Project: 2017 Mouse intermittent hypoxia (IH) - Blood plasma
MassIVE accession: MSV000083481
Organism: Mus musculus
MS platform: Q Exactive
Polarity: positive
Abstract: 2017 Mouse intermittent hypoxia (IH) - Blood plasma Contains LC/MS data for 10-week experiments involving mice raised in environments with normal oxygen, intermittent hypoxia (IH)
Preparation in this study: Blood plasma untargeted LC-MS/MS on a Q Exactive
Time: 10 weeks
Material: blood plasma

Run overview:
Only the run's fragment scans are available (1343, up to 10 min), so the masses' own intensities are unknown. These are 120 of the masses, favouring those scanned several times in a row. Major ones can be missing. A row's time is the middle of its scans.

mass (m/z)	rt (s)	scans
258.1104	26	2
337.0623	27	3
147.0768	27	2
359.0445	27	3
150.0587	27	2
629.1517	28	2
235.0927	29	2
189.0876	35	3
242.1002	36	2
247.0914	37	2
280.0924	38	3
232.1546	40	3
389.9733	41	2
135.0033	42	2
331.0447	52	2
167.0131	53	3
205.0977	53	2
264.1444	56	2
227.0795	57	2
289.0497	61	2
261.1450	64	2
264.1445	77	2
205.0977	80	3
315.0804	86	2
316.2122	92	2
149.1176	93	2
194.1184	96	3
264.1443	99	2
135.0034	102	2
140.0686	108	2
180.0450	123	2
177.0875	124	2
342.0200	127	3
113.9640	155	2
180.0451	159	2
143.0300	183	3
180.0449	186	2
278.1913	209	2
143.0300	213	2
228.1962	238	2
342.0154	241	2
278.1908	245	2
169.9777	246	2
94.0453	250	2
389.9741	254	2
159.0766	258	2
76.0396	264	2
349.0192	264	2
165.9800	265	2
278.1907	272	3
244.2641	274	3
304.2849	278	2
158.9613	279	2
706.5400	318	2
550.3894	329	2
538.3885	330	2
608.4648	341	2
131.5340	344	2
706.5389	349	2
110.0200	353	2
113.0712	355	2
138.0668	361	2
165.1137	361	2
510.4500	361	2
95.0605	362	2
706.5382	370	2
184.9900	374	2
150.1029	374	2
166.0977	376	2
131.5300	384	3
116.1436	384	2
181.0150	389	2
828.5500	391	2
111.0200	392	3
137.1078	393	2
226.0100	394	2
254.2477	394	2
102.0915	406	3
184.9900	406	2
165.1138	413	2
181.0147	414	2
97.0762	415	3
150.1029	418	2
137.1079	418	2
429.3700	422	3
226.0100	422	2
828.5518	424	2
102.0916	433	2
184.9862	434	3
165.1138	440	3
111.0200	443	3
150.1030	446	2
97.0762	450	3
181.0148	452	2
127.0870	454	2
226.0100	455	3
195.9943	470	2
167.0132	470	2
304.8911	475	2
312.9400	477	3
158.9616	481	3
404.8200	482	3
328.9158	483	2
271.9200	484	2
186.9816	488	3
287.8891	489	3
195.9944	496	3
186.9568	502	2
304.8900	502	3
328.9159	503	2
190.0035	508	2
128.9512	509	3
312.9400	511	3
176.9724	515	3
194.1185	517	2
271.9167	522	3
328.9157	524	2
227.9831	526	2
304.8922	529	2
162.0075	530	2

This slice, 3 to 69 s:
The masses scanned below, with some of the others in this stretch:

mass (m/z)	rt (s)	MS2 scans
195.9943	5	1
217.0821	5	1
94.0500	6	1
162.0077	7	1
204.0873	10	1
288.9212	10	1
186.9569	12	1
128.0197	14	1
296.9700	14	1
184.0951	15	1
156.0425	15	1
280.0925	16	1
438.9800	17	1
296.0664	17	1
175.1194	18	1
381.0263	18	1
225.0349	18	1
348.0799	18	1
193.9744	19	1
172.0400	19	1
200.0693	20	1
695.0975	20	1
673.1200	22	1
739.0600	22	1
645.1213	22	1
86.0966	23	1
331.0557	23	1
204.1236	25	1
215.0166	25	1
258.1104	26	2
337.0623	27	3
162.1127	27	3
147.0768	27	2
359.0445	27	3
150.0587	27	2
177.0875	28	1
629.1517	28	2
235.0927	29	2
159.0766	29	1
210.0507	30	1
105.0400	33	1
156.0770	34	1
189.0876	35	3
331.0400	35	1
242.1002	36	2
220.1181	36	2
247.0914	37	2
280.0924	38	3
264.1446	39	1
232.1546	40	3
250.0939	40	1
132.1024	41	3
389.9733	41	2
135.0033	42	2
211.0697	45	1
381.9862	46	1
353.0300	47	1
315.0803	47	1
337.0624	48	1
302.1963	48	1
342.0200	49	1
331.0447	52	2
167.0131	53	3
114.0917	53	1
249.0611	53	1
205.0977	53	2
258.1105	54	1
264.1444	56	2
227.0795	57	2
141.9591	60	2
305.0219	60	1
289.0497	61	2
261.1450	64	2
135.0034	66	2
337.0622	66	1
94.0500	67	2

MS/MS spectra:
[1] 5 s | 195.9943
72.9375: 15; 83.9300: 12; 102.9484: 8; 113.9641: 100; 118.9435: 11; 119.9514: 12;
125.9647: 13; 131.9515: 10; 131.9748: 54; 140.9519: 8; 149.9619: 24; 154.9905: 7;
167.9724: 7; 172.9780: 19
Reads as inorganic or metal-containing ion. Estimated probability 0.80.

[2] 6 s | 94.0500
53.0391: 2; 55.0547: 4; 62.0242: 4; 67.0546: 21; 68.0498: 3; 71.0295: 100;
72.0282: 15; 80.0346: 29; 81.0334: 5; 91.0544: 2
Tentative composition C2H8NO3+. Another ion of the same compound would help confirm this. Much of the strong signal is not assigned to this ion.

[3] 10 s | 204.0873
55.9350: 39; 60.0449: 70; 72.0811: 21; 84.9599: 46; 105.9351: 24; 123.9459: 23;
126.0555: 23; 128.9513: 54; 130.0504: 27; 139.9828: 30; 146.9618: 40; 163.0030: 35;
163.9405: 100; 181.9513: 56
Ion formula C8H14NO5+; adduct and structure open. A better scan would help confirm this. Much of the strong signal is not assigned to this ion.

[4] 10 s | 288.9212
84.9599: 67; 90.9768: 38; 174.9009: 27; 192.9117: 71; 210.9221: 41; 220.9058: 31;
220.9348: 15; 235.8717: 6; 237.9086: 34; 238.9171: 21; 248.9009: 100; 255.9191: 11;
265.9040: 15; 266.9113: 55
Reads as inorganic or metal-containing ion. Estimated probability 0.80.

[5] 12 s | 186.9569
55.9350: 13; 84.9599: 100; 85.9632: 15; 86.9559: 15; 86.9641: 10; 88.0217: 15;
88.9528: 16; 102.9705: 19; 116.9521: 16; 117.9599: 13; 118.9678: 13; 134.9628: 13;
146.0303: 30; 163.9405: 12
Reads as inorganic or metal-containing ion. Estimated probability 0.80.

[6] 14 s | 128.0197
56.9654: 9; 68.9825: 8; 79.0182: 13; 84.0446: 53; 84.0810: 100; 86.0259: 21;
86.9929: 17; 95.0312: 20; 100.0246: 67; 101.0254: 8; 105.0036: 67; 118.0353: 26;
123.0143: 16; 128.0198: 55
Probably not a sample metabolite as such: magnesium adduct ion, MgC3H6NO3+. Estimated probability 0.86.

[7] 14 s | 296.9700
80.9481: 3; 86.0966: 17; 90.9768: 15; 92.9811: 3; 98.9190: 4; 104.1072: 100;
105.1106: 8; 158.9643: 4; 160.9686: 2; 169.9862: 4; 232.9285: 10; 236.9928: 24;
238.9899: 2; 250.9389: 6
Reads as inorganic or metal-containing ion. A better scan would help confirm this. Estimated probability 0.61.

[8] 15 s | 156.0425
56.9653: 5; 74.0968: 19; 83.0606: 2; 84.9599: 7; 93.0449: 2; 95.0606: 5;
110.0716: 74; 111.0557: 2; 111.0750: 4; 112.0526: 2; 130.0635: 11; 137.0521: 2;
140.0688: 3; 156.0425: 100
Tentative composition C5H11KNO2+. Another ion of the same compound would help confirm this.

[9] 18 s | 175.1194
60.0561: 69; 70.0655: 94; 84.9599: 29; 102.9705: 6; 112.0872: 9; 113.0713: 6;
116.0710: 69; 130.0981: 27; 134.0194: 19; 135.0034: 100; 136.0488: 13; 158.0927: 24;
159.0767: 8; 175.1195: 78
Tentatively Arginine, NC(N)=NCCCC(N)C(=O)O (C6H14N4O2, [M+H]+). Estimated probability 0.65.
Possible structures for C6H14N4O2 [M+H]+ (probability): 0.65 Arginine, NC(N)=NCCCC(N)C(=O)O; 0.35 something else
Fragment ions: 175.1195 C6H15N4O2+ precursor; 158.0927 C6H12N3O2+ loss of NH3; 130.0981 C5H12N3O+ loss of CH3NO; 116.0710 C5H10NO2+ loss of CH5N3; 113.0713 C5H9N2O+ loss of CH6N2O; 112.0872 C5H10N3+ loss of CH5NO2; 70.0655 C4H8N+

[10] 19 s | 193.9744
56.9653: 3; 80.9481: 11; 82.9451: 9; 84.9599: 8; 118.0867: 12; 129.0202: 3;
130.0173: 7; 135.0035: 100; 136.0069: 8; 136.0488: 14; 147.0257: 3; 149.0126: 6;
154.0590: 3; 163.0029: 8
Reads as inorganic or metal-containing ion. A better scan would help confirm this. Estimated probability 0.75.

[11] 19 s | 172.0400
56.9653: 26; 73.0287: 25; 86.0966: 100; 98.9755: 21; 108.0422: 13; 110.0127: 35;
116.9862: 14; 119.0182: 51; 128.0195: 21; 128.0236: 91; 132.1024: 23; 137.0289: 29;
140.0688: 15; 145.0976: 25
Tentative composition C5H11NNaO2S+. Another ion of the same compound would help confirm this. Much of the strong signal is not assigned to this ion.

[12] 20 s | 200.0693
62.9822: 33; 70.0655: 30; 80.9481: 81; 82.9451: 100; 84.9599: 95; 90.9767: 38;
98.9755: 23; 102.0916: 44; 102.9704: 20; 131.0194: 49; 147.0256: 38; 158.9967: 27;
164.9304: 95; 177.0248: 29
Mass differences fit H3PO4 to 102.0916. By mass alone: 70.0655 C4H8N+. Commonly read as 70.0655 (proline immonium), though other structures fit.

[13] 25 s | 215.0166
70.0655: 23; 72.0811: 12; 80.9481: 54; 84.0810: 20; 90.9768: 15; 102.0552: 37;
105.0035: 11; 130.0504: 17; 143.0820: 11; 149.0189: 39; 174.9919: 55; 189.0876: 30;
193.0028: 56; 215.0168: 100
No confident match or formula.

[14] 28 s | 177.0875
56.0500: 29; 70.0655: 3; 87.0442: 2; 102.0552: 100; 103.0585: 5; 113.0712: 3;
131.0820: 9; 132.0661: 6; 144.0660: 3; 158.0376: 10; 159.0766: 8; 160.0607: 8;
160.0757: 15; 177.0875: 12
Tentatively Ethylenediaminediacetic acid, O=C(O)CNCCNCC(=O)O (C6H12N2O4, [M+H]+). Estimated probability 0.59.
Possible structures for C6H12N2O4 [M+H]+ (probability): 0.59 Ethylenediaminediacetic acid, O=C(O)CNCCNCC(=O)O; 0.11 2-[2-aminoethyl(carboxymethyl)amino]acetic acid, NCCN(CC(=O)O)CC(=O)O; 0.30 something else
Fragment ions: 177.0875 C6H13N2O4+ precursor; 160.0607 C6H10NO4+ loss of NH3; 159.0766 C6H11N2O3+ loss of H2O; 132.0661 C5H10NO3+ loss of CH3NO; 131.0820 C5H11N2O2+ loss of CH2O2; 102.0552 C4H8NO2+ loss of C2H5NO2; 56.0500 C3H6N+

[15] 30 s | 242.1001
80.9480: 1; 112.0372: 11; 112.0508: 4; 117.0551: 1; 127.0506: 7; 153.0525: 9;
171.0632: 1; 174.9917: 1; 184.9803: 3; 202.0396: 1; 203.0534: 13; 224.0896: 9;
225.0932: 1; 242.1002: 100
[M+Na]+ of C9H17NO5, probably pantothenic acid, CC(C)(CO)C(O)C(=O)NCCC(=O)O. Estimated probability 0.77. Class: Organooxygen compounds.
Possible structures for C9H17NO5 [M+Na]+ (probability): 0.77 pantothenic acid, CC(C)(CO)C(O)C(=O)NCCC(=O)O; 0.03 CC(C)(CO)C(O)C(=O)OCCC(N)=O; 0.20 something else
Fragment ions: 242.1002 C9H17NNaO5+ precursor; 224.0896 C9H15NNaO4+ loss of H2O; 171.0632 C6H12NaO4+ loss of C3H5NO; 153.0525 C6H10NaO3+ loss of C3H7NO2; 117.0551 C5H9O3+; 112.0372 C3H7NNaO2+

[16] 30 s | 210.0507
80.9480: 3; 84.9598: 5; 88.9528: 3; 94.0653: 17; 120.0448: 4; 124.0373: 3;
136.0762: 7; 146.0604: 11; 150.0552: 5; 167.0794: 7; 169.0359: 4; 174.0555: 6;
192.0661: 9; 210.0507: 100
Unknown.

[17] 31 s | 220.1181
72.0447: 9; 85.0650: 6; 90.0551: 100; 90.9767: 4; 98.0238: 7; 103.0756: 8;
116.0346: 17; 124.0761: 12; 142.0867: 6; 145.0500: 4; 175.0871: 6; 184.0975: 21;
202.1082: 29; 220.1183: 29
Elutes with scan 15, and the two masses fit one molecule, C9H17NO5, as [M+Na]+ there and [M+H]+ here. Putatively pantothenic acid (C9H17NO5, [M+H]+): CC(C)(CO)C(O)C(=O)NCCC(=O)O. (Organic oxygen compounds > Organooxygen compounds).
Fragment ions: 220.1183 C9H18NO5+ precursor; 202.1082 C9H16NO4+ loss of H2O; 184.0975 C9H14NO3+ loss of 2 H2O; 142.0867 C7H12NO2+ loss of C2H6O3; 124.0761 C7H10NO+; 116.0346 C4H6NO3+; 103.0756 C5H11O2+; 98.0238 C4H4NO2+; 90.0551 C3H8NO2+; 85.0650 C5H9O+; 72.0447 C3H6NO+

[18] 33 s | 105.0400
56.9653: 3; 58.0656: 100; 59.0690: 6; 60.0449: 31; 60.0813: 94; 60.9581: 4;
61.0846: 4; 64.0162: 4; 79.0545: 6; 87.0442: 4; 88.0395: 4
Unassigned.

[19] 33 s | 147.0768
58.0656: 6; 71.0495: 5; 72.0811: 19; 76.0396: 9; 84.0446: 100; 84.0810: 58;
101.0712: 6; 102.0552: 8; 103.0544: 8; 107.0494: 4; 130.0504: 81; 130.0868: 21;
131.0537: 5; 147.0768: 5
Tentatively Glutamine, NC(=O)CCC(N)C(=O)O (C5H10N2O3, [M+H]+). Estimated probability 0.69. Class: Carboxylic acids and derivatives.
Possible structures for C5H10N2O3 [M+H]+ (probability): 0.69 Glutamine, NC(=O)CCC(N)C(=O)O; 0.31 something else
Fragment ions: 147.0768 C5H11N2O3+ precursor; 130.0504 C5H8NO3+ loss of NH3; 102.0552 C4H8NO2+ loss of CH3NO; 101.0712 C4H9N2O+ loss of CH2O2; 84.0446 C4H6NO+ loss of CH5NO2; 76.0396 C2H6NO2+ loss of C3H5NO; 72.0811 C4H10N+ loss of CHNO3; 71.0495 C4H7O+ loss of CH4N2O2; 58.0656 C3H8N+ loss of C2H3NO3

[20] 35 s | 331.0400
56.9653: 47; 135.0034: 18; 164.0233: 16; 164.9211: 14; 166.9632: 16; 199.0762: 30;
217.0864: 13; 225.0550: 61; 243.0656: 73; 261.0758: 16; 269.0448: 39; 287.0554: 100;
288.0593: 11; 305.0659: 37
Probably not a sample metabolite as such: calcium adduct ion, CaC11H17NO6S+. Estimated probability 0.60.

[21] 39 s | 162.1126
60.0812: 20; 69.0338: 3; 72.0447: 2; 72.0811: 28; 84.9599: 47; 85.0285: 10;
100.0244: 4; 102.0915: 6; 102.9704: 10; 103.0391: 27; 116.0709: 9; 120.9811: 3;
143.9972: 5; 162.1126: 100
Ion formula C7H16NO3+; adduct and structure open. Estimated probability 0.98.
Fragment ions: 162.1126 C7H16NO3+ precursor; 116.0709 C5H10NO2+ loss of C2H6O; 103.0391 C4H7O3+ loss of C3H9N; 102.0915 C5H12NO+ loss of C2H4O2; 85.0285 C4H5O2+; 72.0811 C4H10N+ loss of C3H6O3; 72.0447 C3H6NO+ loss of C4H10O2; 69.0338 C4H5O+; 60.0812 C3H10N+

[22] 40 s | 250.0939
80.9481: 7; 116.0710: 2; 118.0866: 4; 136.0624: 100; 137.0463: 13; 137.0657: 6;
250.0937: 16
Ion formula C10H12N5O3+; adduct and structure open. Estimated probability 0.92.
Fragment ions: 250.0937 C10H12N5O3+ precursor; 137.0463 C5H5N4O+; 136.0624 C5H6N5+

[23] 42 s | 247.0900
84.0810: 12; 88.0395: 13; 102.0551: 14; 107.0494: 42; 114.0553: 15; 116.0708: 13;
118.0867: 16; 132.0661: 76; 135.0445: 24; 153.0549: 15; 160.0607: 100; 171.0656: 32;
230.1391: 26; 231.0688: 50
C9H15N2O6+; most likely C9H14N2O6 as [M+H]+. No structure assigned. Estimated probability 0.75. Class: Carboxylic acids and derivatives.
Fragment ions: 171.0656 C8H11O4+ loss of CH4N2O2; 160.0607 C6H10NO4+ loss of C3H5NO2; 153.0549 C8H9O3+ loss of CH6N2O3; 135.0445 C8H7O2+; 132.0661 C5H10NO3+; 118.0867 C5H12NO2+; 116.0708 C5H10NO2+; 114.0553 C5H8NO2+; 107.0494 C7H7O+; 102.0551 C4H8NO2+; 88.0395 C3H6NO2+; 84.0810 C5H10N+

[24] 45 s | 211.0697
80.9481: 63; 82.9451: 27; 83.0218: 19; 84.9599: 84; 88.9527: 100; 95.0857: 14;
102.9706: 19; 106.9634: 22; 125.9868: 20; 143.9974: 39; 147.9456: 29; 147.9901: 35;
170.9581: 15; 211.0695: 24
Ion formula C7H12N2NaO4+; adduct and structure open. Another ion of the same compound would help confirm this. Much of the strong signal is not assigned to this ion.

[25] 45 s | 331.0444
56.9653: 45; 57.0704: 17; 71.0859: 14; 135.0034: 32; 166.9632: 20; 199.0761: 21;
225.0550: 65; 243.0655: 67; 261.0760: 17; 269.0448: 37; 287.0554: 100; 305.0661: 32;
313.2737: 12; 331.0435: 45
Mass differences fit CO2 to 287.0554. By mass alone: 71.0859 C5H11+, 57.0704 C4H9+.

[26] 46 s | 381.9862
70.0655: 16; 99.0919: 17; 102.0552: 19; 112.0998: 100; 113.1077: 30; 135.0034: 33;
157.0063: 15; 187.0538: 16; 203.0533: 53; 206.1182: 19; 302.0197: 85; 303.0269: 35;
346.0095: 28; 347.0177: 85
Mass differences fit HCl to 346.0095, HPO3 to 302.0197. By mass alone: 113.1077 C6H13N2+, 102.0552 C4H8NO2+, 99.0919 C5H11N2+, 70.0655 C4H8N+. Commonly read as 70.0655 (proline immonium), though other structures fit.

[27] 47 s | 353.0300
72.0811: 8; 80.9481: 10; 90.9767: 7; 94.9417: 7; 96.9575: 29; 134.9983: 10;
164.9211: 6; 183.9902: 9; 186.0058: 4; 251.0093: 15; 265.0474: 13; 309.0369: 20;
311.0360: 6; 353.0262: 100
Probably not a sample metabolite as such: calcium adduct ion, CaC13H12N3O5Na+. Estimated probability 0.60.

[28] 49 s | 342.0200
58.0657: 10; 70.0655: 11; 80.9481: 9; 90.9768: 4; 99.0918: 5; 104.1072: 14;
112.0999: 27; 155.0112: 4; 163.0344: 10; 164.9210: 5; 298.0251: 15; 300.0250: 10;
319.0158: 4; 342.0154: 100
By mass alone: 104.1072 C5H14NO+, 99.0918 C5H11N2+, 70.0655 C4H8N+, 58.0657 C3H8N+. Commonly read as 104.1072 (choline), 70.0655 (proline immonium), though other structures fit.

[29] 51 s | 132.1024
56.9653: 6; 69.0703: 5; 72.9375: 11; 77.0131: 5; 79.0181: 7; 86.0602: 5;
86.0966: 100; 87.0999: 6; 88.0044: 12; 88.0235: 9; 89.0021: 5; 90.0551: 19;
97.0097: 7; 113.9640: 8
C6H14NO2+; most likely C6H13NO2 as [M+H]+. No structure assigned. A better scan would help confirm this. Estimated probability 0.92.
Possible structures for C6H13NO2 [M+H]+ (probability): 0.45 Leucine, CC(C)CC(N)C(=O)O; 0.07 Isoleucine, CCC(C)C(N)C(=O)O; 0.03 Norleucine, CCCCC(N)C(=O)O; 0.45 something else
Fragment ions: 90.0551 C3H8NO2+ loss of C3H6; 86.0966 C5H12N+ loss of CH2O2; 86.0602 C4H8NO+ loss of C2H6O; 69.0703 C5H9+ loss of CH5NO2

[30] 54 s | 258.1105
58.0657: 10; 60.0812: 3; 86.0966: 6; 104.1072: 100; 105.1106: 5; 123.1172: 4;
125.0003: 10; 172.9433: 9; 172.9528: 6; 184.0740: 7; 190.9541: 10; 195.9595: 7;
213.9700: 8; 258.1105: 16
Ion formula C8H21NO6P+; adduct and structure open. Estimated probability 0.97. Class: Glycerophospholipids. A better scan would help confirm this.
Fragment ions: 258.1105 C8H21NO6P+ precursor; 184.0740 C5H15NO4P+ loss of C3H6O2; 125.0003 C2H6O4P+; 104.1072 C5H14NO+; 86.0966 C5H12N+; 58.0657 C3H8N+

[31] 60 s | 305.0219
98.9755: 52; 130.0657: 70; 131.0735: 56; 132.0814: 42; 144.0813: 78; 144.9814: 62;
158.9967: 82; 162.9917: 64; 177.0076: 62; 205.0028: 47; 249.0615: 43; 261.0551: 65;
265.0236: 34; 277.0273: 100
Reads as metal adduct ion. Estimated probability 0.57.

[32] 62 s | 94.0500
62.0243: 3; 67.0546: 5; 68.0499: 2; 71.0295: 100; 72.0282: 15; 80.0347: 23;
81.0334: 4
Tentative composition C2H8NO3+. Another ion of the same compound would help confirm this. Much of the strong signal is not assigned to this ion.

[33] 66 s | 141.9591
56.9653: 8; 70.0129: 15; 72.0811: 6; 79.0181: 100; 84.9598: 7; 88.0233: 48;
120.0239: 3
No annotation.

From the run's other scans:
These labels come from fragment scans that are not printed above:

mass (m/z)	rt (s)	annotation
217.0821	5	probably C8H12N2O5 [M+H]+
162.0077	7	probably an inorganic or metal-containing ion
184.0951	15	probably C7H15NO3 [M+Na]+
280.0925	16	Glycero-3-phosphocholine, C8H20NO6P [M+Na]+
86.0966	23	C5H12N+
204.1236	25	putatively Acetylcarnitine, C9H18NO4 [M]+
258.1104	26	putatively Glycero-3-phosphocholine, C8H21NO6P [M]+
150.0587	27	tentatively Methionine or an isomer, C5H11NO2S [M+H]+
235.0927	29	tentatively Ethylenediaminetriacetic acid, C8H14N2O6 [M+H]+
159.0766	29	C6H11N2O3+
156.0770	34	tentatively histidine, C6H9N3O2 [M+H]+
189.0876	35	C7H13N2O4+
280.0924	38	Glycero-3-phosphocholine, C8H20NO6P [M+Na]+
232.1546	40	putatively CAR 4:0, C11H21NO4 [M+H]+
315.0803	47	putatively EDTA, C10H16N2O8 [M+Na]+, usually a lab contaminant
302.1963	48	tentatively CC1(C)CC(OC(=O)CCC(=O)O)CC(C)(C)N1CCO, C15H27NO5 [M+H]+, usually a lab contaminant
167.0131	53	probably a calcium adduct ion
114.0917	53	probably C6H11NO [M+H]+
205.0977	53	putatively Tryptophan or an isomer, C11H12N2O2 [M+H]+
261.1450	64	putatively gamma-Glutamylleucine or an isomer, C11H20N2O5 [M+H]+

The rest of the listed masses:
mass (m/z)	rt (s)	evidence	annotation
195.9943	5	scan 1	probably an inorganic or metal-containing ion
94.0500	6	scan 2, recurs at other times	tentatively C2H8NO3+ (the spectrum may be mixed) (perhaps background, or a peak's tail)
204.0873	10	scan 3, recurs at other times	probably C8H14NO5+ (the spectrum may be mixed) (perhaps background, or a peak's tail)
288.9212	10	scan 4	probably an inorganic or metal-containing ion
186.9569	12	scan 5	probably an inorganic or metal-containing ion
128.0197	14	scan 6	probably a magnesium adduct ion
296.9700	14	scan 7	probably an inorganic or metal-containing ion
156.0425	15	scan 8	tentatively C5H11KNO2+
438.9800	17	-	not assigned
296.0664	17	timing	probably [M+K]+ of the molecule that gives 280.0925 (Glycero-3-phosphocholine)
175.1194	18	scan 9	tentatively Arginine, C6H14N4O2 [M+H]+
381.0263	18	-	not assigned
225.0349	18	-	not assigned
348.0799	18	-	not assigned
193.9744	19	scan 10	probably an inorganic or metal-containing ion
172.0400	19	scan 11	tentatively C5H11NNaO2S+ (the spectrum may be mixed)
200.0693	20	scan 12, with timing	probably [M+K]+ of the molecule that gives 184.0951 (C7H15NO3)
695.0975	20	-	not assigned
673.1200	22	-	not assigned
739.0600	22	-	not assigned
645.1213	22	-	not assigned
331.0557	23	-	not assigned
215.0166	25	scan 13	not assigned
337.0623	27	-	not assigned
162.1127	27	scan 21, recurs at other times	C7H16NO3+ (perhaps background, or a peak's tail)
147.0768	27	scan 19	tentatively Glutamine, C5H10N2O3 [M+H]+
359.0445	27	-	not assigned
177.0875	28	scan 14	tentatively Ethylenediaminediacetic acid, C6H12N2O4 [M+H]+
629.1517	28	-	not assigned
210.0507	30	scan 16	not assigned
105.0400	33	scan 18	not assigned
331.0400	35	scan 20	probably a calcium adduct ion
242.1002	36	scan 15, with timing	probably [M+Na]+ of the molecule that gives 220.1181 (putatively pantothenic acid)
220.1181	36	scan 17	putatively pantothenic acid, C9H17NO5 [M+H]+
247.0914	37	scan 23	probably C9H14N2O6 [M+H]+
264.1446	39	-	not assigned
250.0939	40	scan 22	C10H12N5O3+
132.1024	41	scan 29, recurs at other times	probably C6H13NO2 [M+H]+ (perhaps background, or a peak's tail)
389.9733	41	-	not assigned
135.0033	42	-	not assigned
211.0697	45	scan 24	probably C7H12N2NaO4+ (the spectrum may be mixed)
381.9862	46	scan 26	not assigned
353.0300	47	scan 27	probably a calcium adduct ion
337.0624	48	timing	probably [M+2Na-H]+ of the molecule that gives 315.0803 (putatively EDTA), usually a lab contaminant
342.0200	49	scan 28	not assigned
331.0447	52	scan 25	not assigned
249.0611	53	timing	probably [M+2Na-H]+ of the molecule that gives 205.0977 (putatively Tryptophan or an isomer)
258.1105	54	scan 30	probably C8H21NO6P+
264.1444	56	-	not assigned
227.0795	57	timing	probably [M+Na]+ of the molecule that gives 205.0977 (putatively Tryptophan or an isomer)
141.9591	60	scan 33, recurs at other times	not assigned (perhaps background, or a peak's tail)
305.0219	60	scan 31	probably a metal adduct ion
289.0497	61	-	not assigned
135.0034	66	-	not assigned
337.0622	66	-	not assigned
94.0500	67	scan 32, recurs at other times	tentatively C2H8NO3+ (the spectrum may be mixed) (perhaps background, or a peak's tail)

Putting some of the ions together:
- At 15 s, 2 masses probably come from one molecule, C7H15NO3: 184.0951 [M+Na]+ and 200.0693 [M+K]+.
- At 16 s, 2 masses probably come from one molecule, Glycero-3-phosphocholine (C8H20NO6P): 280.0925 [M+Na]+ and 296.0664 [M+K]+.
- At 36 s, 2 masses probably come from one molecule, putatively pantothenic acid (C9H17NO5): 220.1181 [M+H]+ and 242.1002 [M+Na]+.
- At 47 s, 2 masses probably come from one molecule, putatively EDTA (C10H16N2O8), usually a lab contaminant: 315.0803 [M+Na]+ and 337.0624 [M+2Na-H]+.
- At 53 s, 3 masses probably come from one molecule, putatively Tryptophan or an isomer (C11H12N2O2): 205.0977 [M+H]+, 227.0795 [M+Na]+ and 249.0611 [M+2Na-H]+.